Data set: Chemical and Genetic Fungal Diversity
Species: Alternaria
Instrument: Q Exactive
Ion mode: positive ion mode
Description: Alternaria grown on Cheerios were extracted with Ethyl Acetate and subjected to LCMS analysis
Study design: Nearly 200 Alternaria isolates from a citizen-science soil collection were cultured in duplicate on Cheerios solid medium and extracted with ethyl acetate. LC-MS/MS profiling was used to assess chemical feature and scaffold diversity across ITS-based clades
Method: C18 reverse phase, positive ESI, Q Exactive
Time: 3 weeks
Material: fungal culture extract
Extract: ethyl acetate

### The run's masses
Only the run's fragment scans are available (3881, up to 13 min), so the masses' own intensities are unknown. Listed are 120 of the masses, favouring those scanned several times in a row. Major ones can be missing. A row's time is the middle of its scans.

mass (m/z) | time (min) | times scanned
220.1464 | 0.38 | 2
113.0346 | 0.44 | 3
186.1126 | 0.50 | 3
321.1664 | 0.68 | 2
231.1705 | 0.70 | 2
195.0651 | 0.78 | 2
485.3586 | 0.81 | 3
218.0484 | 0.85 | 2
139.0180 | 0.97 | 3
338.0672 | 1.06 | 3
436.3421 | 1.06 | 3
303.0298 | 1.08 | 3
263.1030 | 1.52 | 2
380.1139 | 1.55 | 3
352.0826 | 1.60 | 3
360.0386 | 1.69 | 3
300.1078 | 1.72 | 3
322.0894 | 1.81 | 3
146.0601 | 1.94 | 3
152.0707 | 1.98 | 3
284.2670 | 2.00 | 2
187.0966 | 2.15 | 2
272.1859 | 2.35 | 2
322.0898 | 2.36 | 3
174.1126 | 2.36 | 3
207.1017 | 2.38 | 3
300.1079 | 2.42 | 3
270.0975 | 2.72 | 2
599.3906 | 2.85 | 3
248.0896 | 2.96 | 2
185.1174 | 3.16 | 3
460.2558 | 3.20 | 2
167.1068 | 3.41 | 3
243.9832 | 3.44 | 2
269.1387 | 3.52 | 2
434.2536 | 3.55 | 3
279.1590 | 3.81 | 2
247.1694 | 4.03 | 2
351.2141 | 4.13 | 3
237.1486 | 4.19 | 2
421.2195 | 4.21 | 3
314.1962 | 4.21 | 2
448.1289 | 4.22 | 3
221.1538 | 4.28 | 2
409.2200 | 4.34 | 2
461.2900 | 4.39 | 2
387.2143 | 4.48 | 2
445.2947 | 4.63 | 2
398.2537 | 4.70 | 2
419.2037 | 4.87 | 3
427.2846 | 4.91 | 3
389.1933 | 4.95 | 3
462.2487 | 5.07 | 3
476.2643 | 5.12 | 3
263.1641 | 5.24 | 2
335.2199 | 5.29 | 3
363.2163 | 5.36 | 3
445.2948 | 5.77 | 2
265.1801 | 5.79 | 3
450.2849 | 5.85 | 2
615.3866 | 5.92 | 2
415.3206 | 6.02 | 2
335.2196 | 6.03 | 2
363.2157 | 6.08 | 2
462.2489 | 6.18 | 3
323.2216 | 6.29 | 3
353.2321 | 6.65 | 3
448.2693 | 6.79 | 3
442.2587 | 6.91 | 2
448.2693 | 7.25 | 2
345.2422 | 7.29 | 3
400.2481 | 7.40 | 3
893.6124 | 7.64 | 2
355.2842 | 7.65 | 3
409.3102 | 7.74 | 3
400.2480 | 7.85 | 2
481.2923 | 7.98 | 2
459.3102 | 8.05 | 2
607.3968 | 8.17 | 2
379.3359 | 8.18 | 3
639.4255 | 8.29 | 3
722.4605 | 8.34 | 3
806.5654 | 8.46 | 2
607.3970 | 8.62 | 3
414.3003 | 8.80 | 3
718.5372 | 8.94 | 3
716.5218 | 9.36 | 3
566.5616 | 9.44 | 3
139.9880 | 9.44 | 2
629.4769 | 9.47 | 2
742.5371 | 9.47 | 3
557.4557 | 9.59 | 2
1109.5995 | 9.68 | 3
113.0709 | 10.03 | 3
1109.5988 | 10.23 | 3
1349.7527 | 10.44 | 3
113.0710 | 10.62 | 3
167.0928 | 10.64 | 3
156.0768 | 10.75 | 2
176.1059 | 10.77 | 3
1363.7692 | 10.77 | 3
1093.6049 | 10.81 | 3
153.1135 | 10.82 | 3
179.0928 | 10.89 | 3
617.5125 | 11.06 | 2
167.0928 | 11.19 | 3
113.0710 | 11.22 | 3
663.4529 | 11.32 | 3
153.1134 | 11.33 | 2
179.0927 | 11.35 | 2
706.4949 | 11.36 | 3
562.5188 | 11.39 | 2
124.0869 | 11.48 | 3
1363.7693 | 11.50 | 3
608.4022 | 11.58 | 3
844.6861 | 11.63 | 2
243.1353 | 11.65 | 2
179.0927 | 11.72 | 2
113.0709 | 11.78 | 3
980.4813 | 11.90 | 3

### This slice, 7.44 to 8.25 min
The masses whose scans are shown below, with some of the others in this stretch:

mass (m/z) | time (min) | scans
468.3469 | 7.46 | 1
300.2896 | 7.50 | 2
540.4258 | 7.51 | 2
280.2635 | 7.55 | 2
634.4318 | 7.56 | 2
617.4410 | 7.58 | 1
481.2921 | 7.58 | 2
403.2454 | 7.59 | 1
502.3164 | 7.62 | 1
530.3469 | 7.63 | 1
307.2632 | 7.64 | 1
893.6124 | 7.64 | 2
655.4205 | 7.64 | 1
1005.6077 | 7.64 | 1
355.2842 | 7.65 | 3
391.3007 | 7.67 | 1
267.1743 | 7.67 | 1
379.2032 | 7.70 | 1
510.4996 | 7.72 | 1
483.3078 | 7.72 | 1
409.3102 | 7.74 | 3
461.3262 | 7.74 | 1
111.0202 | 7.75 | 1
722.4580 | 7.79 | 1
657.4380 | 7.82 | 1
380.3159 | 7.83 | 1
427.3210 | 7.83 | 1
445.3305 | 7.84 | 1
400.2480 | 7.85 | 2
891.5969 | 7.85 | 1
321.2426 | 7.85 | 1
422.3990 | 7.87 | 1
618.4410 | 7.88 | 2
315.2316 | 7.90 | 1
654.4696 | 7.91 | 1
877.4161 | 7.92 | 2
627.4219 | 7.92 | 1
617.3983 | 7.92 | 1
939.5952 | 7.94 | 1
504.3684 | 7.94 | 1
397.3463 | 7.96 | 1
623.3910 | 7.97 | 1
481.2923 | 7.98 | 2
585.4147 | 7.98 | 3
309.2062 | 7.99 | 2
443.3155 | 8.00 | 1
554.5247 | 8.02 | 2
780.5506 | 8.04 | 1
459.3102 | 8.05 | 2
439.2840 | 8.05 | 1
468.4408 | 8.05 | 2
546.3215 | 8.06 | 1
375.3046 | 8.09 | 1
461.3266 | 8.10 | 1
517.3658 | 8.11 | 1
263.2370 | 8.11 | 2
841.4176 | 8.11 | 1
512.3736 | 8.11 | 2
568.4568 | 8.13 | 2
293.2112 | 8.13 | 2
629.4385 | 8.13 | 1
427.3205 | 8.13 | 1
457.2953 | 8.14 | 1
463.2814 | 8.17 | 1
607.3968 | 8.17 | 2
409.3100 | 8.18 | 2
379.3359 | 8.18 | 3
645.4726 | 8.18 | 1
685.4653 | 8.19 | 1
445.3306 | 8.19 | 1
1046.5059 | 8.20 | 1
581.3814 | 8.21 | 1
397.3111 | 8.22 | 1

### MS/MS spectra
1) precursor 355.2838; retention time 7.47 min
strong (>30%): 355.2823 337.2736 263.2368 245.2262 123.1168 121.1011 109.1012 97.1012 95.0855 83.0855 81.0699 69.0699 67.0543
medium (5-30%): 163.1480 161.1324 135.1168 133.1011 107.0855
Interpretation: Likely formula C21H38O4 ([M+H]+, ion C21H39O4+).
Fragment ions: 355.2823 C21H39O4+ (precursor); 337.2736 C21H37O3+ (H2O lost); 263.2368 C18H31O+ (C3H8O3 lost); 245.2262 C18H29+; 163.1480 C12H19+; 161.1324 C12H17+; 135.1168 C10H15+; 123.1168 C9H15+; 109.1012 C8H13+; 107.0855 C8H11+; 97.1012 C7H13+; 95.0855 C7H11+; 83.0855 C6H11+; 81.0699 C6H9+; 69.0699 C5H9+; 67.0543 C5H7+

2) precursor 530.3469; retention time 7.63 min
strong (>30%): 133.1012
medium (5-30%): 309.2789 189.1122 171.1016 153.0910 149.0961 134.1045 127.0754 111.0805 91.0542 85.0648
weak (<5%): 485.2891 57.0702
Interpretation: Likely formula C31H44O6 ([M+NH4]+, ion C31H48NO6+).
Fragment ions: 485.2891 C29H41O6+ (C2H7N lost); 309.2789 C20H37O2+; 189.1122 C9H17O4+; 171.1016 C9H15O3+; 153.0910 C9H13O2+; 149.0961 C10H13O+; 127.0754 C7H11O2+; 111.0805 C7H11O+; 91.0542 C7H7+; 85.0648 C5H9O+; 57.0702 C4H9+

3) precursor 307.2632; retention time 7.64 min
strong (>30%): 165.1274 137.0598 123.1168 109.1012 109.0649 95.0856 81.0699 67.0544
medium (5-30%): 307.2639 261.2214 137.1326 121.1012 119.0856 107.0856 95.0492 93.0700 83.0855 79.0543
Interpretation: Likely formula C20H34O2 ([M+H]+, ion C20H35O2+). Likely class: Fatty Acyls.
Fragment ions: 307.2639 C20H35O2+ (precursor); 261.2214 C18H29O+ (C2H6O lost); 165.1274 C11H17O+; 137.1326 C10H17+; 137.0598 C8H9O2+; 123.1168 C9H15+; 119.0856 C9H11+; 109.1012 C8H13+; 109.0649 C7H9O+; 107.0856 C8H11+; 95.0856 C7H11+; 95.0492 C6H7O+; 93.0700 C7H9+; 83.0855 C6H11+; 81.0699 C6H9+; 79.0543 C6H7+; 67.0544 C5H7+

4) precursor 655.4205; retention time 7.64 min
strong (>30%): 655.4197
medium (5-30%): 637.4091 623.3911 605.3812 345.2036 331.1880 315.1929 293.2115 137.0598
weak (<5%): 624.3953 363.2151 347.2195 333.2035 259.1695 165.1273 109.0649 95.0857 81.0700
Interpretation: Likely formula C37H60O8 ([M+Na]+, ion C37H60NaO8+).
Fragment ions: 655.4197 C37H60NaO8+ (precursor); 637.4091 C37H58NaO7+ (H2O lost); 623.3911 C36H56NaO7+ (CH4O lost); 363.2151 C19H32NaO5+; 347.2195 C19H32NaO4+; 345.2036 C19H30NaO4+; 333.2035 C18H30NaO4+; 331.1880 C18H28NaO4+; 315.1929 C18H28NaO3+; 293.2115 C18H29O3+; 259.1695 C17H23O2+; 165.1273 C11H17O+; 137.0598 C8H9O2+; 109.0649 C7H9O+; 95.0857 C7H11+; 81.0700 C6H9+

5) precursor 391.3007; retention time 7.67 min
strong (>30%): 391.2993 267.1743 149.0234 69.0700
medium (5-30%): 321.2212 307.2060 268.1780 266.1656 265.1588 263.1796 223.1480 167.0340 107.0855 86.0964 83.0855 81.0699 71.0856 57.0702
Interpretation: Ion formula probably C28H39O+. This ion alone may not settle the call.
Fragment ions: 391.2993 C28H39O+ (precursor); 321.2212 C23H29O+ (C5H10 lost); 307.2060 C22H27O+ (C6H12 lost); 267.1743 C19H23O+; 265.1588 C19H21O+; 263.1796 C20H23+; 223.1480 C17H19+; 107.0855 C8H11+; 83.0855 C6H11+; 81.0699 C6H9+; 71.0856 C5H11+; 69.0700 C5H9+; 57.0702 C4H9+

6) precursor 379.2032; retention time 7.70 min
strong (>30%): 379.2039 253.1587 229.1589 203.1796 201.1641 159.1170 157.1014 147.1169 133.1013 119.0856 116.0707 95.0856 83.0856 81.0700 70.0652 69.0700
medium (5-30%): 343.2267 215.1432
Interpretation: Losses from the precursor: HCl to 343.2267. Fragments with one fitting formula: 159.1170 C12H15+, 157.1014 C12H13+, 147.1169 C11H15+, 119.0856 C9H11+, 116.0707 C5H10NO2+, 95.0856 C7H11+, 83.0856 C6H11+, 81.0700 C6H9+, 70.0652 C4H8N+, 69.0700 C5H9+. Possible markers: 70.0652 (proline immonium). Formula: undetermined. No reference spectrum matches.

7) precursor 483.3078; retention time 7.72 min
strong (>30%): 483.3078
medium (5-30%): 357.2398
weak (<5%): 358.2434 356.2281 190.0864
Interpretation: Ion formula probably C28H44NaO5+.
Possible structures for C28H44O5 [M+Na]+ (probability): Chaxine D, CC(C)C(C)CCC(C)C1CCC2C(=CC(=O)OC3(C)CCC(O)CC3=O)C(=O)CCC21C 0.23; none of these 0.77
Fragment ions: 483.3078 C28H44NaO5+ (precursor); 357.2398 C21H34NaO3+

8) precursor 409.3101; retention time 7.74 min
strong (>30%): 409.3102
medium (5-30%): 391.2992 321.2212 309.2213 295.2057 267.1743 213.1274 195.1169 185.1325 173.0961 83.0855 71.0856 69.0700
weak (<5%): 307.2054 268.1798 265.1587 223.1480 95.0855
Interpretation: Ion formula C28H41O2+; adduct and structure open. A better scan would help confirm this.
Fragment ions: 409.3102 C28H41O2+ (precursor); 391.2992 C28H39O+ (H2O lost); 321.2212 C23H29O+ (C5H12O lost); 309.2213 C22H29O+; 307.2054 C22H27O+; 295.2057 C21H27O+; 267.1743 C19H23O+; 265.1587 C19H21O+; 223.1480 C17H19+; 213.1274 C15H17O+; 195.1169 C15H15+; 185.1325 C14H17+; 173.0961 C12H13O+; 95.0855 C7H11+; 83.0855 C6H11+; 71.0856 C5H11+; 69.0700 C5H9+

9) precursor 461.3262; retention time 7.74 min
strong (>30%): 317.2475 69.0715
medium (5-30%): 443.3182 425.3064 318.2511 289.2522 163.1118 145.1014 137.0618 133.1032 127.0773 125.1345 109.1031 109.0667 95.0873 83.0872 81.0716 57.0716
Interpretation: Ion formula C28H45O5+; adduct and structure open. A better scan would help confirm this.

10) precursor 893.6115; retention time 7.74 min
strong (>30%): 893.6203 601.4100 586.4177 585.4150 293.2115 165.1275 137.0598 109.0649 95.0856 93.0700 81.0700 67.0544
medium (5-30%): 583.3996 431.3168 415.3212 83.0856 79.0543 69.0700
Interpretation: Fragments with one fitting formula: 165.1275 C11H17O+, 137.0598 C8H9O2+, 109.0649 C7H9O+, 95.0856 C7H11+, 93.0700 C7H9+, 83.0856 C6H11+, 81.0700 C6H9+, 79.0543 C6H7+, 69.0700 C5H9+, 67.0544 C5H7+. Formula: undetermined. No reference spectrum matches.

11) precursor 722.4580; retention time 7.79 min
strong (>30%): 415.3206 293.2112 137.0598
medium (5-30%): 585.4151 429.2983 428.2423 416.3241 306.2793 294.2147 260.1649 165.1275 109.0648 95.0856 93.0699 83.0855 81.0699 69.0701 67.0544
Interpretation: Fragments with one fitting formula: 165.1275 C11H17O+, 137.0598 C8H9O2+, 109.0648 C7H9O+, 95.0856 C7H11+, 93.0699 C7H9+, 83.0855 C6H11+, 81.0699 C6H9+, 69.0701 C5H9+, 67.0544 C5H7+. Formula: undetermined. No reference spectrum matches.

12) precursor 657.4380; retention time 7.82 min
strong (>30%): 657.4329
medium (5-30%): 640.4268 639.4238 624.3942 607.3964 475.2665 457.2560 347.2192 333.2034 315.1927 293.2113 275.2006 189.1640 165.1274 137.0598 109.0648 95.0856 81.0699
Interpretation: Fragments with one fitting formula: 165.1274 C11H17O+, 109.0648 C7H9O+, 95.0856 C7H11+, 81.0699 C6H9+. Formula: undetermined. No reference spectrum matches.

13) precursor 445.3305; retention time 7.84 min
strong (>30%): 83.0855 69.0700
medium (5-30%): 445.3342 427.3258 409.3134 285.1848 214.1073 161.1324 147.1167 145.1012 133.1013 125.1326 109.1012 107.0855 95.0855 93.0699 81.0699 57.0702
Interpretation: Level 3: related to the [M+H]+ ion of Ergosterol peroxide, CC(C)C(C)C=CC(C)C1CCC2C1(C)CCC1C23C=CC2(CC(O)CCC12C)OO3, with +O (+15.9949 Da). Ion C28H45O4+, neutral C28H44O4. The link is tentative.
Fragment ions: 445.3342 C28H45O4+ (precursor); 285.1848 C19H25O2+; 161.1324 C12H17+; 147.1167 C11H15+; 145.1012 C11H13+; 109.1012 C8H13+; 107.0855 C8H11+; 95.0855 C7H11+; 93.0699 C7H9+; 83.0855 C6H11+; 81.0699 C6H9+; 69.0700 C5H9+; 57.0702 C4H9+

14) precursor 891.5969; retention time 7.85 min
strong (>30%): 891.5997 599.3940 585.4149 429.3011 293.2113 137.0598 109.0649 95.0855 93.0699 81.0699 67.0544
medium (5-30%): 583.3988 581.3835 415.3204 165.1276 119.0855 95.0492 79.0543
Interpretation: Fragments with one fitting formula: 165.1276 C11H17O+, 137.0598 C8H9O2+, 119.0855 C9H11+, 109.0649 C7H9O+, 95.0855 C7H11+, 95.0492 C6H7O+, 93.0699 C7H9+, 81.0699 C6H9+, 79.0543 C6H7+, 67.0544 C5H7+. Formula: undetermined. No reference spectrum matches.

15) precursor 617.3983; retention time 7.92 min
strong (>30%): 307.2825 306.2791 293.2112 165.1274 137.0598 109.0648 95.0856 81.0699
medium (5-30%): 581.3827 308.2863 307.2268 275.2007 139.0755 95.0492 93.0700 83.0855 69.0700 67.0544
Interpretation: Fragments with one fitting formula: 165.1274 C11H17O+, 139.0755 C8H11O2+, 109.0648 C7H9O+, 95.0856 C7H11+, 95.0492 C6H7O+, 93.0700 C7H9+, 83.0855 C6H11+, 81.0699 C6H9+, 69.0700 C5H9+, 67.0544 C5H7+. Formula: undetermined. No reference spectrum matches.

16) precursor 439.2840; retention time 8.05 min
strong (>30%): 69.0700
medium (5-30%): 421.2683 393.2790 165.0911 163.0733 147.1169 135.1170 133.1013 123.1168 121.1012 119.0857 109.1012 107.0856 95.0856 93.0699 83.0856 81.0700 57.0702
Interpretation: Ion formula probably C28H39O4+.
Fragment ions: 393.2790 C27H37O2+ (CH2O2 lost); 165.0911 C10H13O2+; 147.1169 C11H15+; 135.1170 C10H15+; 123.1168 C9H15+; 119.0857 C9H11+; 109.1012 C8H13+; 107.0856 C8H11+; 95.0856 C7H11+; 93.0699 C7H9+; 83.0856 C6H11+; 81.0700 C6H9+; 69.0700 C5H9+; 57.0702 C4H9+

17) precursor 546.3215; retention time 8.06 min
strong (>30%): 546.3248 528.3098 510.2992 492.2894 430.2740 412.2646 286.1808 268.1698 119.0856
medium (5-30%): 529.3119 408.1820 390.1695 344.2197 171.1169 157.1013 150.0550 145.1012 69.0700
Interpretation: Ion formula probably C34H44NO5+.
Fragment ions: 546.3248 C34H44NO5+ (precursor); 528.3098 C34H42NO4+ (H2O lost); 510.2992 C34H40NO3+ (2 H2O lost); 492.2894 C34H38NO2+ (3 H2O lost); 430.2740 C29H36NO2+; 412.2646 C29H34NO+; 408.1820 C24H26NO5+; 390.1695 C24H24NO4+; 286.1808 C18H24NO2+; 268.1698 C18H22NO+; 171.1169 C13H15+; 157.1013 C12H13+; 150.0550 C8H8NO2+; 145.1012 C11H13+; 119.0856 C9H11+; 69.0700 C5H9+

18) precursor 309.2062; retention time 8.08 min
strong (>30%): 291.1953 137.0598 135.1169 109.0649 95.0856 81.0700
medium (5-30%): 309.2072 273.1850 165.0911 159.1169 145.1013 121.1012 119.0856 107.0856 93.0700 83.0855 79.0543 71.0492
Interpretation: Ion formula C18H29O4+; adduct and structure open.
Fragment ions: 309.2072 C18H29O4+ (precursor); 291.1953 C18H27O3+ (H2O lost); 273.1850 C18H25O2+ (2 H2O lost); 165.0911 C10H13O2+; 159.1169 C12H15+; 145.1013 C11H13+; 137.0598 C8H9O2+; 135.1169 C10H15+; 119.0856 C9H11+; 109.0649 C7H9O+; 107.0856 C8H11+; 95.0856 C7H11+; 93.0700 C7H9+; 83.0855 C6H11+; 81.0700 C6H9+; 79.0543 C6H7+; 71.0492 C4H7O+

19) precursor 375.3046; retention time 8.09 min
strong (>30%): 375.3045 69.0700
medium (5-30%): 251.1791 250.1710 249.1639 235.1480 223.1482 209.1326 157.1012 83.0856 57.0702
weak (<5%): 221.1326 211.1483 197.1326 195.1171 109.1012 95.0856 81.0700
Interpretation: Ion formula C28H39+; adduct and structure open.
Fragment ions: 375.3045 C28H39+ (precursor); 251.1791 C19H23+; 250.1710 C19H22+•; 249.1639 C19H21+; 235.1480 C18H19+; 223.1482 C17H19+; 221.1326 C17H17+; 211.1483 C16H19+; 209.1326 C16H17+; 197.1326 C15H17+; 195.1171 C15H15+; 157.1012 C12H13+; 109.1012 C8H13+; 95.0856 C7H11+; 83.0856 C6H11+; 81.0700 C6H9+; 69.0700 C5H9+; 57.0702 C4H9+

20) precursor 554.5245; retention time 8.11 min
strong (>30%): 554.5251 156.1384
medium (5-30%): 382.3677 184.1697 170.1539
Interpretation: Formula only (level 4): C33H67N3O3, [M+H]+.
Fragment ions: 554.5251 C33H68N3O3+ (precursor); 382.3677 C24H48NO2+; 184.1697 C11H22NO+; 170.1539 C10H20NO+; 156.1384 C9H18NO+

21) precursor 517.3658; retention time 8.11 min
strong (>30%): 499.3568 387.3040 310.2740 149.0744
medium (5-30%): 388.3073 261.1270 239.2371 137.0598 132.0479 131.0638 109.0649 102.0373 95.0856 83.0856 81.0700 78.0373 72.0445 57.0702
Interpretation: Likely formula C27H52N2O5S ([M+H]+, ion C27H53N2O5S+).
Possible structures for C27H52N2O5S [M+H]+ (probability): CCCCCCCCCCCCCCCC(=O)SCCNC(=O)CCNC(=O)C(O)C(C)(C)CO (in silico) 0.14; CC(C)CCCCCCCCCCCCC(=O)SCCNC(=O)CCNC(=O)C(O)C(C)(C)CO (in silico) 0.03; none of these 0.83
Fragment ions: 499.3568 C27H51N2O4S+ (H2O lost); 387.3040 C21H43N2O2S+; 310.2740 C19H36NO2+; 239.2371 C16H31O+; 149.0744 C5H13N2OS+; 137.0598 C8H9O2+; 132.0479 C5H10NOS+; 131.0638 C5H11N2S+; 109.0649 C7H9O+; 102.0373 C4H8NS+; 95.0856 C7H11+; 83.0856 C6H11+; 81.0700 C6H9+; 78.0373 C2H8NS+; 72.0445 C3H6NO+; 57.0702 C4H9+

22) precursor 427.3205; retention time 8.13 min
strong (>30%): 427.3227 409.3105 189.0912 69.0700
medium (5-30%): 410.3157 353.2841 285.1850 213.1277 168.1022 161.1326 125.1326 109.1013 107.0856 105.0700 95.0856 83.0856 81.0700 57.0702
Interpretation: Likely formula C28H42O3 ([M+H]+, ion C28H43O3+).
Possible structures for C28H42O3 [M+H]+ (probability): 5,8-Epidioxyergosta-6,9(11),22-trien-3-ol, CC(C)C(C)C=CC(C)C1CCC2C34C=CC5(CC(O)CCC5(C)C3=CCC12C)OO4 0.07; CC(C)C(C)C=CC(C)C1CCC2C3C(=O)C4OC45CC(O)CCC5(C)C3=CCC12C 0.06; none of these 0.87
Fragment ions: 427.3227 C28H43O3+ (precursor); 409.3105 C28H41O2+ (H2O lost); 353.2841 C25H37O+ (C3H6O2 lost); 285.1850 C19H25O2+; 213.1277 C15H17O+; 189.0912 C12H13O2+; 161.1326 C12H17+; 125.1326 C9H17+; 109.1013 C8H13+; 107.0856 C8H11+; 105.0700 C8H9+; 95.0856 C7H11+; 83.0856 C6H11+; 81.0700 C6H9+; 69.0700 C5H9+; 57.0702 C4H9+

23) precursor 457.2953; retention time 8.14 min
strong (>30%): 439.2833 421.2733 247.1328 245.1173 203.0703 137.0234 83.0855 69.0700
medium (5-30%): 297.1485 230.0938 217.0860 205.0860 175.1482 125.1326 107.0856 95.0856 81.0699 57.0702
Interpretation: Ion formula C28H41O5+; adduct and structure open.
Fragment ions: 439.2833 C28H39O4+ (H2O lost); 421.2733 C28H37O3+ (2 H2O lost); 297.1485 C19H21O3+; 247.1328 C15H19O3+; 245.1173 C15H17O3+; 230.0938 C14H14O3+•; 217.0860 C13H13O3+; 205.0860 C12H13O3+; 203.0703 C12H11O3+; 175.1482 C13H19+; 137.0234 C7H5O3+; 125.1326 C9H17+; 107.0856 C8H11+; 95.0856 C7H11+; 83.0855 C6H11+; 81.0699 C6H9+; 69.0700 C5H9+; 57.0702 C4H9+

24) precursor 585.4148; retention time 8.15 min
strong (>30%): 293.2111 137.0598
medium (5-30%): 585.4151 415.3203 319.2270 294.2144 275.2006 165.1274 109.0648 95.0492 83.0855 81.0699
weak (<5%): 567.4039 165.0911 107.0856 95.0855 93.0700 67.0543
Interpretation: Ion formula C36H57O6+; adduct and structure open.
Fragment ions: 585.4151 C36H57O6+ (precursor); 567.4039 C36H55O5+ (H2O lost); 415.3203 C27H43O3+; 319.2270 C20H31O3+; 293.2111 C18H29O3+; 275.2006 C18H27O2+; 165.1274 C11H17O+; 165.0911 C10H13O2+; 137.0598 C8H9O2+; 109.0648 C7H9O+; 107.0856 C8H11+; 95.0855 C7H11+; 95.0492 C6H7O+; 93.0700 C7H9+; 83.0855 C6H11+; 81.0699 C6H9+; 67.0543 C5H7+

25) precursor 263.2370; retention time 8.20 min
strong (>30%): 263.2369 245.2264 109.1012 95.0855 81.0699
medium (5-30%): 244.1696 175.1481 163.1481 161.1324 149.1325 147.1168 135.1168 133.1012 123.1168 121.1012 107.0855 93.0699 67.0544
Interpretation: Ion formula C18H31O+; adduct and structure open. May be an in-source fragment.
Fragment ions: 263.2369 C18H31O+ (precursor); 245.2264 C18H29+ (H2O lost); 175.1481 C13H19+ (C5H12O lost); 163.1481 C12H19+; 161.1324 C12H17+; 149.1325 C11H17+; 147.1168 C11H15+; 135.1168 C10H15+; 123.1168 C9H15+; 109.1012 C8H13+; 107.0855 C8H11+; 95.0855 C7H11+; 93.0699 C7H9+; 81.0699 C6H9+; 67.0544 C5H7+

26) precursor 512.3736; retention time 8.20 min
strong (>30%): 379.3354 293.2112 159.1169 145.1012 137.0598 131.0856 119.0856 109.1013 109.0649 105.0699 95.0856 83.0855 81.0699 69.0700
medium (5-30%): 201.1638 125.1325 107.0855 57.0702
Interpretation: Ion formula probably C32H50NO4+.
Fragment ions: 379.3354 C28H43+; 293.2112 C18H29O3+; 201.1638 C15H21+; 159.1169 C12H15+; 145.1012 C11H13+; 137.0598 C8H9O2+; 131.0856 C10H11+; 125.1325 C9H17+; 119.0856 C9H11+; 109.1013 C8H13+; 109.0649 C7H9O+; 107.0855 C8H11+; 105.0699 C8H9+; 95.0856 C7H11+; 83.0855 C6H11+; 81.0699 C6H9+; 69.0700 C5H9+; 57.0702 C4H9+

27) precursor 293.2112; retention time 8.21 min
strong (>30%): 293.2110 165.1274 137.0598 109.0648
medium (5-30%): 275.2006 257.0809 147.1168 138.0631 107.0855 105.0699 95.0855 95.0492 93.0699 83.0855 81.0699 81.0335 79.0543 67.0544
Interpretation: Ion formula C18H29O3+; adduct and structure open.
Fragment ions: 293.2110 C18H29O3+ (precursor); 275.2006 C18H27O2+ (H2O lost); 165.1274 C11H17O+; 147.1168 C11H15+; 137.0598 C8H9O2+; 109.0648 C7H9O+; 107.0855 C8H11+; 105.0699 C8H9+; 95.0855 C7H11+; 95.0492 C6H7O+; 93.0699 C7H9+; 83.0855 C6H11+; 81.0699 C6H9+; 81.0335 C5H5O+; 79.0543 C6H7+; 67.0544 C5H7+

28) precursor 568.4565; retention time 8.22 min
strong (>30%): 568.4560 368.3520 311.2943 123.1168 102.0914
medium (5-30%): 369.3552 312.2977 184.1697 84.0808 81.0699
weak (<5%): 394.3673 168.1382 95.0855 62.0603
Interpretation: Likely formula C33H61NO6 ([M+H]+, ion C33H62NO6+). Likely class: Fatty Acyls.
Possible structures for C33H61NO6 [M+H]+ (probability): CCCCCCCCCCCCCCCCCC(=O)OCCN1C(C)(C)CC(OC(=O)CCC(=O)O)CC1(C)C (in silico) 0.22; none of these 0.78
Fragment ions: 568.4560 C33H62NO6+ (precursor); 394.3673 C25H48NO2+; 368.3520 C23H46NO2+; 311.2943 C20H39O2+; 184.1697 C11H22NO+; 168.1382 C10H18NO+; 123.1168 C9H15+; 102.0914 C5H12NO+; 95.0855 C7H11+; 84.0808 C5H10N+; 81.0699 C6H9+; 62.0603 C2H8NO+

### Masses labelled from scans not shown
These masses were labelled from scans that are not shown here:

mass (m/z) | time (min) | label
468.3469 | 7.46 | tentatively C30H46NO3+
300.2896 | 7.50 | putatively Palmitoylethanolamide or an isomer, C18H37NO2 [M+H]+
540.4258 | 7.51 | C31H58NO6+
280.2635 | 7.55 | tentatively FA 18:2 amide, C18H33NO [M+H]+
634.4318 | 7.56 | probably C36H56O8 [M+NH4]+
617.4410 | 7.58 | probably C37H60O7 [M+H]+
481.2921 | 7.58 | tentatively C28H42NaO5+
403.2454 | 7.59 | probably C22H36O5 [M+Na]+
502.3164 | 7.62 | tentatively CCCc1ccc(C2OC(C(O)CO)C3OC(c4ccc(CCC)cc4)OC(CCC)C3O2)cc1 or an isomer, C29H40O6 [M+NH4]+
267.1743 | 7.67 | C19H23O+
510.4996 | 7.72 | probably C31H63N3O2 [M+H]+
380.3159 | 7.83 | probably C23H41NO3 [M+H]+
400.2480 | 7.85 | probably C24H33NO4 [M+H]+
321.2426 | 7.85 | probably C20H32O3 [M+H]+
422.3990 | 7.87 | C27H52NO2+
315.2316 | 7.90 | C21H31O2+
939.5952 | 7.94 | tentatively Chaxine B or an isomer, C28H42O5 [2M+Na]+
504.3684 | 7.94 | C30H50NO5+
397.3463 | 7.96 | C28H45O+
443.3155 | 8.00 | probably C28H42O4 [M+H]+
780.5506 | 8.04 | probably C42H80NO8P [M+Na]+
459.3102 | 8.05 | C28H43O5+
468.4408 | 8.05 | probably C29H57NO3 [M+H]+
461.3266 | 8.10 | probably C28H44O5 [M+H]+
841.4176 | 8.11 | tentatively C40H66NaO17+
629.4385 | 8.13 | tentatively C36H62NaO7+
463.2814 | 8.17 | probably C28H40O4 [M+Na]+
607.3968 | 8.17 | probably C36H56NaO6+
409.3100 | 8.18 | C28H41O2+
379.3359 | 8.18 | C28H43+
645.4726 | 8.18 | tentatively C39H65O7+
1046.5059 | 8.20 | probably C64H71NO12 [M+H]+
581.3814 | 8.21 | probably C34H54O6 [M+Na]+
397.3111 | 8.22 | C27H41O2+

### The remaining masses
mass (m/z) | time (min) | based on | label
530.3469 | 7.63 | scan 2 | probably C31H44O6 [M+NH4]+
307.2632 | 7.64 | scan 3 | probably C20H34O2 [M+H]+
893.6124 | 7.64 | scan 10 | unknown
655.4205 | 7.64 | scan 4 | probably C37H60O8 [M+Na]+
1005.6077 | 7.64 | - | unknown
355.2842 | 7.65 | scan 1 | probably C21H38O4 [M+H]+
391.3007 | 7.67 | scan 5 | tentatively C28H39O+
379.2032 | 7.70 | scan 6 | unknown
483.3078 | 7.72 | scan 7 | tentatively C28H44NaO5+
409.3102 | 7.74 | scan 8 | probably C28H41O2+
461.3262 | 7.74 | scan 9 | probably C28H45O5+
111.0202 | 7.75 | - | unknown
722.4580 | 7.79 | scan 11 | unknown
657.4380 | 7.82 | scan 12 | unknown
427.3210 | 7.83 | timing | probably [M+H-H2O]+ of the molecule that gives 445.3305 (C28H44O4)
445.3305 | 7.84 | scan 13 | probably C28H44O4 [M+H]+
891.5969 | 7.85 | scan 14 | unknown
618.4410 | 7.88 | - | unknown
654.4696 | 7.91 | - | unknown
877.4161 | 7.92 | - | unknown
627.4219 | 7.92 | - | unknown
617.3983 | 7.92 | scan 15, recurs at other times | unknown (perhaps background, or a peak's tail)
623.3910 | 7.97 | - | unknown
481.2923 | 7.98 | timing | probably [M+Na]+ of the molecule that gives 939.5952 (tentatively Chaxine B or an isomer)
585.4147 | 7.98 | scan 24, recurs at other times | C36H57O6+ (perhaps background, or a peak's tail)
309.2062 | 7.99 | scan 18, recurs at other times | C18H29O4+ (perhaps background, or a peak's tail)
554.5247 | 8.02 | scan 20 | probably C33H67N3O3 [M+H]+
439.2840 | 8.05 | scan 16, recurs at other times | tentatively C28H39O4+ (perhaps background, or a peak's tail)
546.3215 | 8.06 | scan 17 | tentatively C34H44NO5+
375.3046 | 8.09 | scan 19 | C28H39+
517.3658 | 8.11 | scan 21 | probably C27H52N2O5S [M+H]+
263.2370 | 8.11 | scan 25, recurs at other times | C18H31O+ (perhaps background, or a peak's tail)
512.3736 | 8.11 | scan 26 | tentatively C32H50NO4+
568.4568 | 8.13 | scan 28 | probably C33H61NO6 [M+H]+
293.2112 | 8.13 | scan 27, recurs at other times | C18H29O3+ (perhaps background, or a peak's tail)
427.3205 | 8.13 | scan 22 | probably C28H42O3 [M+H]+
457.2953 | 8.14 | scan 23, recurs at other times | C28H41O5+ (perhaps background, or a peak's tail)
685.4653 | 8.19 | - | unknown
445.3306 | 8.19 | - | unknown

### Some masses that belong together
- At 7.84 min, 2 masses probably come from one molecule, C28H44O4: 445.3305 [M+H]+ and 427.3210 [M+H-H2O]+.
- At 7.94 min, 2 masses probably come from one molecule, tentatively Chaxine B or an isomer (C28H42O5): 939.5952 [2M+Na]+ and 481.2923 [M+Na]+.